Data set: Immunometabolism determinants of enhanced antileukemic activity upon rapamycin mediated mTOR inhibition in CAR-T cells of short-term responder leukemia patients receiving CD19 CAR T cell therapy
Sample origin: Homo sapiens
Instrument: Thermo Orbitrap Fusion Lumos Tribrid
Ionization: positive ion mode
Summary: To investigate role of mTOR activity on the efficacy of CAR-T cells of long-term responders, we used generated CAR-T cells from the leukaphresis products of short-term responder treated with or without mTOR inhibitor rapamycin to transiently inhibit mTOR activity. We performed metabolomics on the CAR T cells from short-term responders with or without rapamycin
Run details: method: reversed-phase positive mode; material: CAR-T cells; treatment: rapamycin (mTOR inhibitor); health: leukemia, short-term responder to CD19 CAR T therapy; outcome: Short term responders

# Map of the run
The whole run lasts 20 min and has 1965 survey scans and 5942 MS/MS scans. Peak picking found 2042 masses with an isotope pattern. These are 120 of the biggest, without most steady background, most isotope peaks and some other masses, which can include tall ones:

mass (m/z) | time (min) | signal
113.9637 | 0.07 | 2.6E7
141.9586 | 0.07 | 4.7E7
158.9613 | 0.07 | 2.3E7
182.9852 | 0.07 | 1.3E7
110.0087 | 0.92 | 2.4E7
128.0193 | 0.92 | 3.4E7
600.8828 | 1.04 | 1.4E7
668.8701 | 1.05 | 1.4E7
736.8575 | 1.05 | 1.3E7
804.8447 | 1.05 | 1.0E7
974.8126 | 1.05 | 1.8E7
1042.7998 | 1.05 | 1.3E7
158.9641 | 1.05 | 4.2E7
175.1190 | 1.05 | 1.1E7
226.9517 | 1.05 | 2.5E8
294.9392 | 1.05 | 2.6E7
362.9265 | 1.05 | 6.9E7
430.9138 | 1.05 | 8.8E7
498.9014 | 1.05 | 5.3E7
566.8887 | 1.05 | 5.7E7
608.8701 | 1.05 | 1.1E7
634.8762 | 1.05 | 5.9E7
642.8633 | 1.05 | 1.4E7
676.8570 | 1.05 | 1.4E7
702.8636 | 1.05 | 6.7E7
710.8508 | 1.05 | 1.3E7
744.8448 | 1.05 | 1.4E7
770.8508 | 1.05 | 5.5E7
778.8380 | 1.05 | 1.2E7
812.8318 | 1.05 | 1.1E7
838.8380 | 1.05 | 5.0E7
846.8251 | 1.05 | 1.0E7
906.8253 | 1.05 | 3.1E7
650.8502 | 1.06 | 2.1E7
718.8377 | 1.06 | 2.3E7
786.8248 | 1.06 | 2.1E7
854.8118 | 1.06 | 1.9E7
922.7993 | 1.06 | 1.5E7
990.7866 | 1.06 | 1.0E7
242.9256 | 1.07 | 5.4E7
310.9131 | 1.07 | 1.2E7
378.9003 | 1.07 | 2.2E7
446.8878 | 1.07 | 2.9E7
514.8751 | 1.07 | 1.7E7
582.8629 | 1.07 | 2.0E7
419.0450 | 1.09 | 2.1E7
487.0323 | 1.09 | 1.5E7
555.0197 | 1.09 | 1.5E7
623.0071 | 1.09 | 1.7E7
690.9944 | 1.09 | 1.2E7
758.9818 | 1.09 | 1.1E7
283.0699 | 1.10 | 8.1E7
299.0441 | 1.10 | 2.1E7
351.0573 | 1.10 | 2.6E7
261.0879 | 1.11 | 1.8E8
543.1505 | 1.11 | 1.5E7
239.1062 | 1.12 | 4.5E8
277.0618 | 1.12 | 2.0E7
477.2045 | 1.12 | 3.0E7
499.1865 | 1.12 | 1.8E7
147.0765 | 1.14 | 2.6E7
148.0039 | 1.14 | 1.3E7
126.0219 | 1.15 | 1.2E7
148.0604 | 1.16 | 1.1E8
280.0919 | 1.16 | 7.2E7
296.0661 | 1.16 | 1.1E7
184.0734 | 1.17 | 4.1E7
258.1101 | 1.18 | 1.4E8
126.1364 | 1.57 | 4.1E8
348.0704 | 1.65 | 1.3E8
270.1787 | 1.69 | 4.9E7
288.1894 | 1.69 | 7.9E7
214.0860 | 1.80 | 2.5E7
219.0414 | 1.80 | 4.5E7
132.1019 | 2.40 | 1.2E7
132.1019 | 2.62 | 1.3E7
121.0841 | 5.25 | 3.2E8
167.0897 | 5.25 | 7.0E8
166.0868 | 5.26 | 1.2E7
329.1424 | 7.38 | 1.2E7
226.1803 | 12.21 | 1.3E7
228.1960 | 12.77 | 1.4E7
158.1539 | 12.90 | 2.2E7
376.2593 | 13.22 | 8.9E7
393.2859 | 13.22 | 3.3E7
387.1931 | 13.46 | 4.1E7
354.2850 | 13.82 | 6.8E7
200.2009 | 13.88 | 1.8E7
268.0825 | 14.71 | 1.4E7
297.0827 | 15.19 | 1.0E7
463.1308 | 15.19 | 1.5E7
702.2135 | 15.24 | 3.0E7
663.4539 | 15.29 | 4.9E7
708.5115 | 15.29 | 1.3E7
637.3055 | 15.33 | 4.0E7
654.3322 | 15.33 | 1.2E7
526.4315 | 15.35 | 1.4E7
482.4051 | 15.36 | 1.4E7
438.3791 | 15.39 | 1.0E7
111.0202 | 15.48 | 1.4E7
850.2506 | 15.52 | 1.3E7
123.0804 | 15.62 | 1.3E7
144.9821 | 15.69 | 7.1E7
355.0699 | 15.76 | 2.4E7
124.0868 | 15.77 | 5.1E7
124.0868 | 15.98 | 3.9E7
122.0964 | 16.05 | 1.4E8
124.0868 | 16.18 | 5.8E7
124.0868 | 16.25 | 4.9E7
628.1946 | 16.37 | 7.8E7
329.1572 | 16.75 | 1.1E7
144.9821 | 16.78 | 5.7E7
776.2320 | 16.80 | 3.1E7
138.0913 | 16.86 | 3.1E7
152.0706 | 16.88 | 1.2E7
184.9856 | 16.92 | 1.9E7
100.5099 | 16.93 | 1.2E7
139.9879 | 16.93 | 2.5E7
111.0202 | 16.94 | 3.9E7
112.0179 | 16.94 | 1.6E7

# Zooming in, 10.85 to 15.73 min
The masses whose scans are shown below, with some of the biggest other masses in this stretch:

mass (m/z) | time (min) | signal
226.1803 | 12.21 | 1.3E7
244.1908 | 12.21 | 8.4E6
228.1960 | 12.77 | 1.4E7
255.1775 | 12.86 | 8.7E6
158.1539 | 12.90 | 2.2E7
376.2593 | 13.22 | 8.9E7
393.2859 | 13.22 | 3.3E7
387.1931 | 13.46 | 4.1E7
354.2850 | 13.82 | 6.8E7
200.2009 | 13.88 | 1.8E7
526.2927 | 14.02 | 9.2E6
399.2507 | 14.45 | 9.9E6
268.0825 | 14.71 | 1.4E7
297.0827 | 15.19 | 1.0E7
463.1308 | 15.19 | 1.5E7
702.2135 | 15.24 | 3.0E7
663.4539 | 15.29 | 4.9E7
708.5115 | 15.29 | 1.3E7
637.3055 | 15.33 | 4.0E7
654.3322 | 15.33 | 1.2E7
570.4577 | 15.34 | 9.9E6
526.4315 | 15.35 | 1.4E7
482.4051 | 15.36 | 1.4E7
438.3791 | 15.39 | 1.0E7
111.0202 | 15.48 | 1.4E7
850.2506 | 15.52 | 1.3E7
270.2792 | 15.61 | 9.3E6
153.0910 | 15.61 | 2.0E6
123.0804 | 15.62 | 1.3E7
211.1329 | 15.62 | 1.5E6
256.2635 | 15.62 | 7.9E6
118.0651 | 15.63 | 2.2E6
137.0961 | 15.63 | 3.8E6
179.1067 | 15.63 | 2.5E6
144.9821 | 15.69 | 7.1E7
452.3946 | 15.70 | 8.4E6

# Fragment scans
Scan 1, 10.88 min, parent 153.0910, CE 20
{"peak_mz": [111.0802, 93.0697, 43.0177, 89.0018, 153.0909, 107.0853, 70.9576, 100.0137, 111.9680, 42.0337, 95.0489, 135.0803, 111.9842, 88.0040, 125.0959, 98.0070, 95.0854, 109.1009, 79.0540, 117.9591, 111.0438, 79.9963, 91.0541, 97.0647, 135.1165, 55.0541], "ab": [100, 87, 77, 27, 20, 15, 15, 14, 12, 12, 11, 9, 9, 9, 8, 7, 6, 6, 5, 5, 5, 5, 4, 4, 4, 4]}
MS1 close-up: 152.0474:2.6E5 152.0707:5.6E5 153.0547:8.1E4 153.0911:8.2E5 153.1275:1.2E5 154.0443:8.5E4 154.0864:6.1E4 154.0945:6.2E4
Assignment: The ion is C9H13O2+. Estimated probability 0.93.
Annotated peaks:
- 43.0177 C2H3O+
- 55.0541 C4H7+
- 79.0540 C6H7+
- 91.0541 C7H7+
- 93.0697 C7H9+
- 95.0489 C6H7O+
- 95.0854 C7H11+
- 97.0647 C6H9O+
- 107.0853 C8H11+
- 109.1009 C8H13+
- 111.0438 C6H7O2+
- 111.0802 C7H11O+
- 125.0959 C8H13O+
- 135.0803 C9H11O+
- 153.0909 C9H13O2+ precursor

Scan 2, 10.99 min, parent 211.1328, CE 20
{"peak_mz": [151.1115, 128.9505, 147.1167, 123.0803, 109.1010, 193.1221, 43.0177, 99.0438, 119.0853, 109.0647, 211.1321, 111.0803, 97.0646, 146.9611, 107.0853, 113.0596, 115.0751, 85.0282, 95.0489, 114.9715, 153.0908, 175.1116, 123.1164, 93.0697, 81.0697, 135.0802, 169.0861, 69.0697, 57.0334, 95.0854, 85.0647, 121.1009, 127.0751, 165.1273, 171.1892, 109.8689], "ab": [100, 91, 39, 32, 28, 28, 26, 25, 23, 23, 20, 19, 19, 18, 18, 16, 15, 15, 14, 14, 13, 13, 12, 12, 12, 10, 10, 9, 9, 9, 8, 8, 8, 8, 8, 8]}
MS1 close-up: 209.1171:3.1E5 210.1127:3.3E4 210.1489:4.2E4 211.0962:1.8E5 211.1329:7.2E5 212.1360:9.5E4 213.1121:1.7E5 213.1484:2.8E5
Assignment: Likely formula C12H18O3 ([M+H]+, ion C12H19O3+). Estimated probability 0.81.
Annotated peaks:
- 43.0177 C2H3O+
- 57.0334 C3H5O+
- 69.0697 C5H9+
- 81.0697 C6H9+
- 85.0282 C4H5O2+
- 85.0647 C5H9O+
- 93.0697 C7H9+
- 95.0489 C6H7O+
- 95.0854 C7H11+
- 97.0646 C6H9O+
- 99.0438 C5H7O2+
- 107.0853 C8H11+
- 109.0647 C7H9O+
- 109.1010 C8H13+
- 111.0803 C7H11O+
- 113.0596 C6H9O2+
- 115.0751 C6H11O2+
- 119.0853 C9H11+
- 121.1009 C9H13+
- 123.0803 C8H11O+
- 123.1164 C9H15+
- 127.0751 C7H11O2+
- 135.0802 C9H11O+
- 147.1167 C11H15+
- 151.1115 C10H15O+
- 153.0908 C9H13O2+
- 165.1273 C11H17O+
- 169.0861 C9H13O3+
- 175.1116 C12H15O+
- 193.1221 C12H17O2+
- 211.1321 C12H19O3+ precursor

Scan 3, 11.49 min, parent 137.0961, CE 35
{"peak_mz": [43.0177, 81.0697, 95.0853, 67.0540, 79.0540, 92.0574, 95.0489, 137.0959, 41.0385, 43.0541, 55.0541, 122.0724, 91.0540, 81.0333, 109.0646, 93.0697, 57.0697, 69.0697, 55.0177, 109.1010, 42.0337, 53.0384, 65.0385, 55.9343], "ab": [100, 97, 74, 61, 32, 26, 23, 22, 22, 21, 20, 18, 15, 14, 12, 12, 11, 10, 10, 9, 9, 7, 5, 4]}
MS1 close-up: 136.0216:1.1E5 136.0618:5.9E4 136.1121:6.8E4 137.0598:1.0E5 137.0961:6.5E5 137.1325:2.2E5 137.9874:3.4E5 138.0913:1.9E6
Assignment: The ion is C9H13O+. Estimated probability 1.00.
Annotated peaks:
- 41.0385 C3H5+
- 43.0177 C2H3O+
- 43.0541 C3H7+
- 53.0384 C4H5+
- 55.0177 C3H3O+
- 55.0541 C4H7+
- 57.0697 C4H9+
- 65.0385 C5H5+
- 67.0540 C5H7+
- 69.0697 C5H9+
- 79.0540 C6H7+
- 81.0333 C5H5O+
- 81.0697 C6H9+
- 91.0540 C7H7+
- 93.0697 C7H9+
- 95.0489 C6H7O+
- 95.0853 C7H11+
- 109.0646 C7H9O+
- 109.1010 C8H13+
- 122.0724 C8H10O+•
- 137.0959 C9H13O+ precursor

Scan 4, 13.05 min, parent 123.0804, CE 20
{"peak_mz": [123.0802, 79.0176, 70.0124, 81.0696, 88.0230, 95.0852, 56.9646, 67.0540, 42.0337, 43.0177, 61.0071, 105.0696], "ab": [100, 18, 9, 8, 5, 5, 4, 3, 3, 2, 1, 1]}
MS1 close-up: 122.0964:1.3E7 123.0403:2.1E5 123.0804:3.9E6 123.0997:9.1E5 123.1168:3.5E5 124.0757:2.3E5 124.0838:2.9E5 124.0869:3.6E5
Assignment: Likely formula C8H10O ([M+H]+, ion C8H11O+). Estimated probability 0.95.
Annotated peaks:
- 43.0177 C2H3O+
- 67.0540 C5H7+
- 79.0176 C5H3O+
- 81.0696 C6H9+
- 95.0852 C7H11+
- 105.0696 C8H9+
- 123.0802 C8H11O+ precursor

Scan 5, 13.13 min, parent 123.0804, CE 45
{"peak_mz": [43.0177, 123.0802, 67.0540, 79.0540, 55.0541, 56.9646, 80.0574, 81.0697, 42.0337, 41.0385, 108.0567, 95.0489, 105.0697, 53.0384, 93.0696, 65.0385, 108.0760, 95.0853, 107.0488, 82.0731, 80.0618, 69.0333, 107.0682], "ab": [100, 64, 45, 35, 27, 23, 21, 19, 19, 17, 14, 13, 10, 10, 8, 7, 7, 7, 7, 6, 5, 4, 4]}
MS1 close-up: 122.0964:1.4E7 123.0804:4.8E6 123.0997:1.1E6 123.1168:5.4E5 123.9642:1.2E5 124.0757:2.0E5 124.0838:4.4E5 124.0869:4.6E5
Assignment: The ion is C8H11O+. Estimated probability 1.00.
Annotated peaks:
- 41.0385 C3H5+
- 43.0177 C2H3O+
- 53.0384 C4H5+
- 55.0541 C4H7+
- 65.0385 C5H5+
- 67.0540 C5H7+
- 69.0333 C4H5O+
- 79.0540 C6H7+
- 81.0697 C6H9+
- 93.0696 C7H9+
- 95.0489 C6H7O+
- 95.0853 C7H11+
- 105.0697 C8H9+
- 107.0488 C7H7O+
- 108.0567 C7H8O+•
- 123.0802 C8H11O+ precursor

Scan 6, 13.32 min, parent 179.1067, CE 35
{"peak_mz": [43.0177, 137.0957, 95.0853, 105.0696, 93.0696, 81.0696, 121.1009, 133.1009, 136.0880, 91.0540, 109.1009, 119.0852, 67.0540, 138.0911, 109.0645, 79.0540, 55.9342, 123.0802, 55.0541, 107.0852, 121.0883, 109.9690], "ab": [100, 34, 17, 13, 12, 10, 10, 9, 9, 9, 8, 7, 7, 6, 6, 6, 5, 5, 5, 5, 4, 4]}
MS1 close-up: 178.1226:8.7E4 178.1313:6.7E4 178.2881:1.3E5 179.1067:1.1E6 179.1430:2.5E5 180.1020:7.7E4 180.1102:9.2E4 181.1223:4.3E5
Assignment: The ion is C11H15O2+. Estimated probability 0.98.
Annotated peaks:
- 43.0177 C2H3O+
- 55.0541 C4H7+
- 67.0540 C5H7+
- 79.0540 C6H7+
- 81.0696 C6H9+
- 91.0540 C7H7+
- 93.0696 C7H9+
- 95.0853 C7H11+
- 105.0696 C8H9+
- 107.0852 C8H11+
- 109.0645 C7H9O+
- 109.1009 C8H13+
- 119.0852 C9H11+
- 121.1009 C9H13+
- 123.0802 C8H11O+
- 133.1009 C10H13+
- 137.0957 C9H13O+

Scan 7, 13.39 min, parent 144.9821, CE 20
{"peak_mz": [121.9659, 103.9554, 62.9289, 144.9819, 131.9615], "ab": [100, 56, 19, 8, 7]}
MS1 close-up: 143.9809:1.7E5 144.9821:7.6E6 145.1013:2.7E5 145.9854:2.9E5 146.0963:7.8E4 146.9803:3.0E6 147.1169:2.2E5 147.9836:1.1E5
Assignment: Likely inorganic or metal-containing ion. Estimated probability 0.80.

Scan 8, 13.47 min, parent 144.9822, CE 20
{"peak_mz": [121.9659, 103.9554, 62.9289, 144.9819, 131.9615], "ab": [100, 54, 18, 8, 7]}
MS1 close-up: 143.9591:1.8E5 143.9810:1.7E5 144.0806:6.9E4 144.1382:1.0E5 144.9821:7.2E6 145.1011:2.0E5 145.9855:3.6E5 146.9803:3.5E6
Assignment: Likely inorganic or metal-containing ion. Estimated probability 0.80.

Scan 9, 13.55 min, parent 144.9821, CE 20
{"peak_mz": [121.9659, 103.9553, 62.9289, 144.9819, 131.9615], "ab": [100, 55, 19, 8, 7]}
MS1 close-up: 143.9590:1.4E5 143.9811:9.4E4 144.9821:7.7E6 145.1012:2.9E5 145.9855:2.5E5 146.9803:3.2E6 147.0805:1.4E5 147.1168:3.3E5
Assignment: Likely inorganic or metal-containing ion. Estimated probability 0.80.

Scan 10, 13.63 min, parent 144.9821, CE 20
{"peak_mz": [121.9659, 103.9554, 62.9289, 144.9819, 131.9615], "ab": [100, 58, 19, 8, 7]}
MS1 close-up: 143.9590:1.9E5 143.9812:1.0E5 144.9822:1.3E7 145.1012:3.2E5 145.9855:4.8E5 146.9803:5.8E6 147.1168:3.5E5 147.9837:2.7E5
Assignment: Likely inorganic or metal-containing ion. Estimated probability 0.80.

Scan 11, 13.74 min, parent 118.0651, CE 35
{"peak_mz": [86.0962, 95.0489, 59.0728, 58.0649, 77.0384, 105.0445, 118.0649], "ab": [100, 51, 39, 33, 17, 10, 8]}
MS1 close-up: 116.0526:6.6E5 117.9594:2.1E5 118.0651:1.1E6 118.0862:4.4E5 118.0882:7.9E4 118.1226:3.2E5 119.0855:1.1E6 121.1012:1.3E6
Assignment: The ion is C8H8N+. Some main peaks are unassigned, so the spectrum may be mixed.

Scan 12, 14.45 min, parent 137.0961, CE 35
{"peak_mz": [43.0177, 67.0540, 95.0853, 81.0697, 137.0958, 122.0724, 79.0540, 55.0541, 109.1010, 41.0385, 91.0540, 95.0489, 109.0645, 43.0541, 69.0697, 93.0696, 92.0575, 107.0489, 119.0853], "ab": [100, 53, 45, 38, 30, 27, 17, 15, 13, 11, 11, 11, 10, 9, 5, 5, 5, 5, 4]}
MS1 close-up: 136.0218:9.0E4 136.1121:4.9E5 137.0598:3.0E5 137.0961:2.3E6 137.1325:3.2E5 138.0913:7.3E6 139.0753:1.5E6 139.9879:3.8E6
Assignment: This mass peaks at the same time as that of scan 6, which has this ion among its fragments, so it may be a piece broken off in the ion source. From this scan alone: The ion is C9H13O+. Estimated probability 1.00.
Annotated peaks:
- 41.0385 C3H5+
- 43.0177 C2H3O+
- 43.0541 C3H7+
- 55.0541 C4H7+
- 67.0540 C5H7+
- 69.0697 C5H9+
- 79.0540 C6H7+
- 81.0697 C6H9+
- 91.0540 C7H7+
- 93.0696 C7H9+
- 95.0489 C6H7O+
- 95.0853 C7H11+
- 107.0489 C7H7O+
- 109.0645 C7H9O+
- 109.1010 C8H13+
- 119.0853 C9H11+
- 122.0724 C8H10O+•
- 137.0958 C9H13O+ precursor

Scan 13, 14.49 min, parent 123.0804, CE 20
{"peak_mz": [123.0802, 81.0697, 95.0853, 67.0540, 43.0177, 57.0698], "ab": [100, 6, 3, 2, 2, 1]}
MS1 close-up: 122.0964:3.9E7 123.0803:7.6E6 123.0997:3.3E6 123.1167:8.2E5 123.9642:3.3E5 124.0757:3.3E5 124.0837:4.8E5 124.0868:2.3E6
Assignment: The ion is C8H11O+. Estimated probability 1.00.
Annotated peaks:
- 43.0177 C2H3O+
- 57.0698 C4H9+
- 67.0540 C5H7+
- 81.0697 C6H9+
- 95.0853 C7H11+
- 123.0802 C8H11O+ precursor

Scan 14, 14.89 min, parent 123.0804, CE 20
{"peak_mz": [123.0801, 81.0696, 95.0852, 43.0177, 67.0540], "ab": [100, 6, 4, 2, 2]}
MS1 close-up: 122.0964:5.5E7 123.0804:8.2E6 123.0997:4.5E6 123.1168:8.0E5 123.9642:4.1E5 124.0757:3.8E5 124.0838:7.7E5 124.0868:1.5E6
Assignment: Likely formula C8H10O ([M+H]+, ion C8H11O+). Estimated probability 0.82.
Annotated peaks:
- 43.0177 C2H3O+
- 67.0540 C5H7+
- 81.0696 C6H9+
- 95.0852 C7H11+
- 123.0801 C8H11O+ precursor
Ranked candidates for C8H10O [M+H]+:
- 2-Methylbenzyl alcohol, Cc1ccccc1CO 0.05
- 3-methylbenzyl alcohol, Cc1cccc(CO)c1 0.04
- 2-Phenylethanol, OCCc1ccccc1 0.04
- 1-Phenylethanol, CC(O)c1ccccc1 0.03
- none of these 0.84

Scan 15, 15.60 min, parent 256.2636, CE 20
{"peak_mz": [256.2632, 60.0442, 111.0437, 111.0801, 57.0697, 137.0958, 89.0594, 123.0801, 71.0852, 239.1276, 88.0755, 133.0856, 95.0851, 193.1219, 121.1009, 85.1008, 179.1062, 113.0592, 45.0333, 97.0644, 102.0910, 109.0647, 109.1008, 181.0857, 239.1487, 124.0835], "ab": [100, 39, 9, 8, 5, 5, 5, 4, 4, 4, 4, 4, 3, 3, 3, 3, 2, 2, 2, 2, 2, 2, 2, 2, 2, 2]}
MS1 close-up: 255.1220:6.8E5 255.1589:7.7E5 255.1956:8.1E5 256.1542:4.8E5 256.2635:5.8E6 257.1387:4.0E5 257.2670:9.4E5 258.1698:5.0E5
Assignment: The ion is C16H34NO+. Possibly formed in the source. Estimated probability 0.96.
Annotated peaks:
- 45.0333 C2H5O+
- 57.0697 C4H9+
- 60.0442 C2H6NO+
- 71.0852 C5H11+
- 85.1008 C6H13+
- 88.0755 C4H10NO+
- 95.0851 C7H11+
- 97.0644 C6H9O+
- 102.0910 C5H12NO+
- 109.1008 C8H13+
- 111.0801 C7H11O+
- 121.1009 C9H13+
- 256.2632 C16H34NO+ precursor

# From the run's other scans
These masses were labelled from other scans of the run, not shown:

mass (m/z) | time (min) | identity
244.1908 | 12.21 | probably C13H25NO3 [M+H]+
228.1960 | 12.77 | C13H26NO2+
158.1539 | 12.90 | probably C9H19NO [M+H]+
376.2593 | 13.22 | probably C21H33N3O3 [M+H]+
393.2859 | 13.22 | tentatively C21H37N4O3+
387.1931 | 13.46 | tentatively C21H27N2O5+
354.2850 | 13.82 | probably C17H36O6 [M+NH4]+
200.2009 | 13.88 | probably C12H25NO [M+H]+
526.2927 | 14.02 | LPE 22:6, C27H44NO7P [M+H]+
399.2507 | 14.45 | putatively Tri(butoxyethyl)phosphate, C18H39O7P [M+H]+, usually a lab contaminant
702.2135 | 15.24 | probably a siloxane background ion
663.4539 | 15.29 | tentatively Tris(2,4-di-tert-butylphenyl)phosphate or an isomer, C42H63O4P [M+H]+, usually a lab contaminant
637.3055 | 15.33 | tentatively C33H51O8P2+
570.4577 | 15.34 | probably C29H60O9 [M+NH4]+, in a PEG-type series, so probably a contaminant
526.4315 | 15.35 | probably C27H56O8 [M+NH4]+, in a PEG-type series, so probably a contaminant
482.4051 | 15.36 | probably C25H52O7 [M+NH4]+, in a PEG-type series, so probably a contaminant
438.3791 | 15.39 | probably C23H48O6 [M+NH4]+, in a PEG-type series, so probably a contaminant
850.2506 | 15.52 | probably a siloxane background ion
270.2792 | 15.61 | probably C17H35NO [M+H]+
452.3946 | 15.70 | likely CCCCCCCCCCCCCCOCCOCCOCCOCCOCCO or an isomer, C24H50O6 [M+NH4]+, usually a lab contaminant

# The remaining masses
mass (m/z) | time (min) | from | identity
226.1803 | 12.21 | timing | probably [M+H-H2O]+ of the molecule that gives 244.1908 (C13H25NO3)
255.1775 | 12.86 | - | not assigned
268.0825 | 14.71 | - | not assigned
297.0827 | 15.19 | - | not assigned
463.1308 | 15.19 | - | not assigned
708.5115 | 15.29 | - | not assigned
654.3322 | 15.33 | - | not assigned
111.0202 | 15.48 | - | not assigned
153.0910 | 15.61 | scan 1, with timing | C9H13O2+, probably an in-source fragment of the molecule that gives 211.1329 (C12H18O3)
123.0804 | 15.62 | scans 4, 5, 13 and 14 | probably C8H10O [M+H]+
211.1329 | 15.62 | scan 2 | probably C12H18O3 [M+H]+
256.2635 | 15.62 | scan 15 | C16H34NO+
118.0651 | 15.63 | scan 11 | probably C8H8N+ (the spectrum may be mixed)
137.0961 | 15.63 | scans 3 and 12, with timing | C9H13O+, probably an in-source fragment of the molecule that gives 179.1067 (C11H15O2+)
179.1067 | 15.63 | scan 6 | C11H15O2+
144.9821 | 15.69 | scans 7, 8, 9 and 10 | probably an inorganic or metal-containing ion

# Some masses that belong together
- At 12.21 min, 2 masses probably come from one molecule, C13H25NO3: 244.1908 [M+H]+ and 226.1803 [M+H-H2O]+.
- At 15.62 min, 2 masses probably come from one molecule, C12H18O3: 211.1329 [M+H]+ and 153.0910 fragment.